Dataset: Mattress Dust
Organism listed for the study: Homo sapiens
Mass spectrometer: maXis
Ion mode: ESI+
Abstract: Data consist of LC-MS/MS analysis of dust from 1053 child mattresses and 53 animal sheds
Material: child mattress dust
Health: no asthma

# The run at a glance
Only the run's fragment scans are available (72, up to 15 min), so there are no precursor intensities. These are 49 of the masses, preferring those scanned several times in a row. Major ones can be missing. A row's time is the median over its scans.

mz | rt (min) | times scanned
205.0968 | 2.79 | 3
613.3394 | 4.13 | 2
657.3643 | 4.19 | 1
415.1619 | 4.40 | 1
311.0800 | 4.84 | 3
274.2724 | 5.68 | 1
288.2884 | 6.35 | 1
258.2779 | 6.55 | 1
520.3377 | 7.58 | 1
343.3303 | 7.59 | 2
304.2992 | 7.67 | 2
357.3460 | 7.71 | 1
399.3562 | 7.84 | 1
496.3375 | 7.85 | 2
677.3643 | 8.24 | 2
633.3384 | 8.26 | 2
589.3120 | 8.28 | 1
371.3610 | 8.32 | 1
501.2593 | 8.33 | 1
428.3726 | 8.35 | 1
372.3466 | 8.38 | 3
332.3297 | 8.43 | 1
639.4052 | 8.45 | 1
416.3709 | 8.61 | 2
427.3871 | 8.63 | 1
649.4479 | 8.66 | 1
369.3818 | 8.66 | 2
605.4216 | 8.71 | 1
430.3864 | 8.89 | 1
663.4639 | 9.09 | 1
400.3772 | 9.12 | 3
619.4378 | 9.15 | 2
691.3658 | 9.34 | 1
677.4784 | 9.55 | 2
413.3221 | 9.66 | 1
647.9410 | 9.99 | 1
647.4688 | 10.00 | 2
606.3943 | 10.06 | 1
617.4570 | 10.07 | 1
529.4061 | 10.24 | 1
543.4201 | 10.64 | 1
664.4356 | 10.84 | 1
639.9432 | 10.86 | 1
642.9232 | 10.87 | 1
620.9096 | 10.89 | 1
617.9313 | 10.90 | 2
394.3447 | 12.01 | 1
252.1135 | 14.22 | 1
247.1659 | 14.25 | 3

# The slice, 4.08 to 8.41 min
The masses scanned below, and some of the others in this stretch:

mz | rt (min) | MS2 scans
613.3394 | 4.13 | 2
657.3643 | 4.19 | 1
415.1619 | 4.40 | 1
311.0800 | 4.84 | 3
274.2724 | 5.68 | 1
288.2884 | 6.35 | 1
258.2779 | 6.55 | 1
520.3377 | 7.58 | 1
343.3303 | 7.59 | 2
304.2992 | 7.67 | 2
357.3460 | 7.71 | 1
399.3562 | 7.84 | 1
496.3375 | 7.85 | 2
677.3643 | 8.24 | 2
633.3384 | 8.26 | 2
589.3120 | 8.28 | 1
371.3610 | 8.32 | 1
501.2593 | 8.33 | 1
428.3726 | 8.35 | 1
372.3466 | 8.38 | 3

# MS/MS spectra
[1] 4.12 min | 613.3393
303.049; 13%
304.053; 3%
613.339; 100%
Composition C26H54NaO14+; not identified further. This ion alone may not settle the call.

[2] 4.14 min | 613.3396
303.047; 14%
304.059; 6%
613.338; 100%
[M+Na]+ of C26H54O14; best candidate, uncertain: HO-PEG13-OH, OCCOCCOCCOCCOCCOCCOCCOCCOCCOCCOCCOCCOCCO. Confidence 0.68. Likely class: Organooxygen compounds. This ion alone may not settle the call.

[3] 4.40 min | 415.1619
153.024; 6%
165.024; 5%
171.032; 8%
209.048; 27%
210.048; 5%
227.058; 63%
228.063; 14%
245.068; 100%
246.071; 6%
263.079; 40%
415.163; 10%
[M+H]+ of C22H23NO7; a weak lead is Noscapine, COc1ccc2c(c1OC)C(=O)OC2C1c2c(cc3c(c2OC)OCO3)CCN1C or something close to it. The selected precursor is its M+1 isotope peak. Confidence 0.61.

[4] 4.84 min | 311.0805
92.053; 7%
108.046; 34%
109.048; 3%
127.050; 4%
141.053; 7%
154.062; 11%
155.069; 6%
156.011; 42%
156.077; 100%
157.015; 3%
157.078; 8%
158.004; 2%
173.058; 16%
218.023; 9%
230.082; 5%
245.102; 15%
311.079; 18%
[M+H]+ of C12H14N4O4S, probably Sulfadimethoxine, COc1cc(NS(=O)(=O)c2ccc(N)cc2)nc(OC)n1. Confidence 0.78. Likely class: Benzene and substituted derivatives.
Annotated peaks:
  92.053 C3H10NS+
  141.053 C7H9O3+ (C5H6N4OS lost)
  154.062 C6H8N3O2+ (C6H7NO2S lost)
  156.011 C6H6NO2S+ (C6H9N3O2 lost)
  156.077 C6H10N3O2+ (C6H5NO2S lost)
  218.023 C6H8N3O4S+ (C6H7N lost)
  245.102 C12H13N4O2+ (H2O2S lost)
  311.079 C12H15N4O4S+ (precursor)
Chance of each structure for C12H14N4O4S [M+H]+:
  Sulfadimethoxine, COc1cc(NS(=O)(=O)c2ccc(N)cc2)nc(OC)n1 (0.78)
  sulphamoprine, COc1cc(OC)nc(NS(=O)(=O)c2ccc(N)cc2)n1 (0.09)
  Sulfadoxine, COc1ncnc(NS(=O)(=O)c2ccc(N)cc2)c1OC (0.05)
  other (0.08)

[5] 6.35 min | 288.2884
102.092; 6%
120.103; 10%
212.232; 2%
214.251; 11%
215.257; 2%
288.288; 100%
[M]+ of C17H38NO2; a weak lead is 2,3-dihydroxypropyl-dodecyl-dimethylazanium, CCCCCCCCCCCC[N+](C)(C)CC(O)CO or something close to it. Confidence 0.65.
Annotated peaks:
  102.092 C5H12NO+ (C12H26O lost)
  120.103 C5H14NO2+ (C12H24 lost)
  214.251 C14H32N+ (C3H6O2 lost)
  288.288 C17H38NO2+ (precursor)

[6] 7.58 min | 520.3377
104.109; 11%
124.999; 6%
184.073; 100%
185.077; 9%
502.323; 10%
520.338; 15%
Ion C26H51NO7P+, likely [M+H]+ of C26H50NO7P; structure open. Confidence 0.98. Likely class: Glycerophospholipids.
Annotated peaks:
  124.999 C2H6O4P+
  184.073 C5H15NO4P+
  520.338 C26H51NO7P+ (precursor)

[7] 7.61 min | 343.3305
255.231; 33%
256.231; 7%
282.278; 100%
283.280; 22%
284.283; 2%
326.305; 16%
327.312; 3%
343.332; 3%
Ion C20H43N2O2+, likely [M+H]+ of C20H42N2O2; structure open. Confidence 0.99.
Annotated peaks:
  255.231 C16H31O2+ (C4H12N2 lost)
  282.278 C18H36NO+ (C2H7NO lost)
  326.305 C20H40NO2+ (NH3 lost)
  343.332 C20H43N2O2+ (precursor)

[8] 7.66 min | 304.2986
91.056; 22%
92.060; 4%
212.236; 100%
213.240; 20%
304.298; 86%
[M]+ of C21H38N; probably Benzododecinium, CCCCCCCCCCCC[N+](C)(C)Cc1ccccc1 or a near isomer. Confidence 0.90. Likely class: Benzene and substituted derivatives. A better scan would help confirm this.
Annotated peaks:
  212.236 C14H30N+ (C7H8 lost)
  304.298 C21H38N+ (precursor)

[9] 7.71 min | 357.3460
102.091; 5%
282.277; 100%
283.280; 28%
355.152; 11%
Tentative composition C21H45N2O2+. Confidence 0.61.
Annotated peaks:
  102.091 C5H12NO+
  282.277 C18H36NO+ (C3H9NO lost)

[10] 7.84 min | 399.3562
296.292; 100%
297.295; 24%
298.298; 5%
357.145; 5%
[M+H]+ of C23H46N2O3; probably pendecamaine, CCCCCCCCCCCCCCCC(=O)NCCC[N+](C)(C)CC(=O)[O-] or a near isomer. Confidence 0.80. Likely class: Carboxylic acids and derivatives.
Annotated peaks:
  296.292 C19H38NO+ (C4H9NO2 lost)

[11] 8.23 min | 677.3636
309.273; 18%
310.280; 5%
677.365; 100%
Tentative composition C33H59KNaO10+. This ion alone may not settle the call. Confidence 0.58.
Annotated peaks:
  309.273 C18H38NaO2+
  677.365 C33H59KNaO10+ (precursor)

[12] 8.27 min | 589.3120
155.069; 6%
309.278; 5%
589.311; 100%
Tentative composition C29H51KNaO8+. This ion alone may not settle the call. Confidence 0.59.

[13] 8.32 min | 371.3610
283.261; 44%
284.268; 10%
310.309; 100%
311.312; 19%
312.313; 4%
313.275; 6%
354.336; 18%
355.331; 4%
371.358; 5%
Ion C22H47N2O2+, likely [M+H]+ of C22H46N2O2; structure open. Confidence 0.98.
Annotated peaks:
  283.261 C18H35O2+ (C4H12N2 lost)
  310.309 C20H40NO+ (C2H7NO lost)
  354.336 C22H44NO2+ (NH3 lost)

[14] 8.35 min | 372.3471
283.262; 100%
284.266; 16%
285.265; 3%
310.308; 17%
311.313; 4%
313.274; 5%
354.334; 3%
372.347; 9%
Ion C22H46NO3+, likely [M+H]+ of C22H45NO3; structure open. Confidence 0.82.
Annotated peaks:
  283.262 C18H35O2+ (C4H11NO lost)
  310.308 C20H40NO+ (C2H6O2 lost)
  313.274 C19H37O3+ (C3H9N lost)
  372.347 C22H46NO3+ (precursor)
Chance of each structure for C22H46NO3 [M]+:
  2-hexadecanoyloxyethyl-(2-hydroxyethyl)-dimethylazanium, CCCCCCCCCCCCCCCC(=O)OCC[N+](C)(C)CCO (0.11)
  other (0.89)

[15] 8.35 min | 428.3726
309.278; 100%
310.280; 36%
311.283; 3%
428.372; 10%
[M]+ of C25H50NO4; a weak lead is CCCCCCCCC=CCCCCCCCC(=O)OCC[N+](C)(CCO)CCO or something close to it. Confidence 0.59.
Annotated peaks:
  309.278 C20H37O2+ (C5H13NO2 lost)
  428.372 C25H50NO4+ (precursor)

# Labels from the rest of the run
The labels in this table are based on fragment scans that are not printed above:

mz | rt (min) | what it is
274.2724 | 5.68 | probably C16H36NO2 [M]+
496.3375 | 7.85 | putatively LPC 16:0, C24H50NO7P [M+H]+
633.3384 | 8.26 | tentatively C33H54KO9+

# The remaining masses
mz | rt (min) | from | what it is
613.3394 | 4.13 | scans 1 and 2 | tentatively HO-PEG13-OH, C26H54O14 [M+Na]+, usually a lab contaminant
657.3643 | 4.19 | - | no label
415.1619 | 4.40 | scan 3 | perhaps an isotope peak of C22H24NO7+
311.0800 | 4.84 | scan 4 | likely Sulfadimethoxine, C12H14N4O4S [M+H]+, often an added standard
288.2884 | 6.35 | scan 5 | tentatively 2,3-dihydroxypropyl-dodecyl-dimethylazanium or an isomer, C17H38NO2 [M]+, usually a lab contaminant
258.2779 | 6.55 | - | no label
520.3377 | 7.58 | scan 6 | probably C26H50NO7P [M+H]+
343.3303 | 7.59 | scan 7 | probably C20H42N2O2 [M+H]+
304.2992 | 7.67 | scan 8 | likely Benzododecinium or an isomer, C21H38N [M]+, usually a lab contaminant
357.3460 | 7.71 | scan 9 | tentatively C21H45N2O2+
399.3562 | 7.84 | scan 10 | likely pendecamaine or an isomer, C23H46N2O3 [M+H]+, usually a lab contaminant
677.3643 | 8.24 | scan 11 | tentatively C33H59KNaO10+
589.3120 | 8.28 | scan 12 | tentatively C29H51KNaO8+
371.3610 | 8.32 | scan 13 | probably C22H46N2O2 [M+H]+
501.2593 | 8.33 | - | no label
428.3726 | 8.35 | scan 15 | tentatively CCCCCCCCC=CCCCCCCCC(=O)OCC[N+](C)(CCO)CCO or an isomer, C25H50NO4 [M]+, usually a lab contaminant
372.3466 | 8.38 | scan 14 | probably C22H45NO3 [M+H]+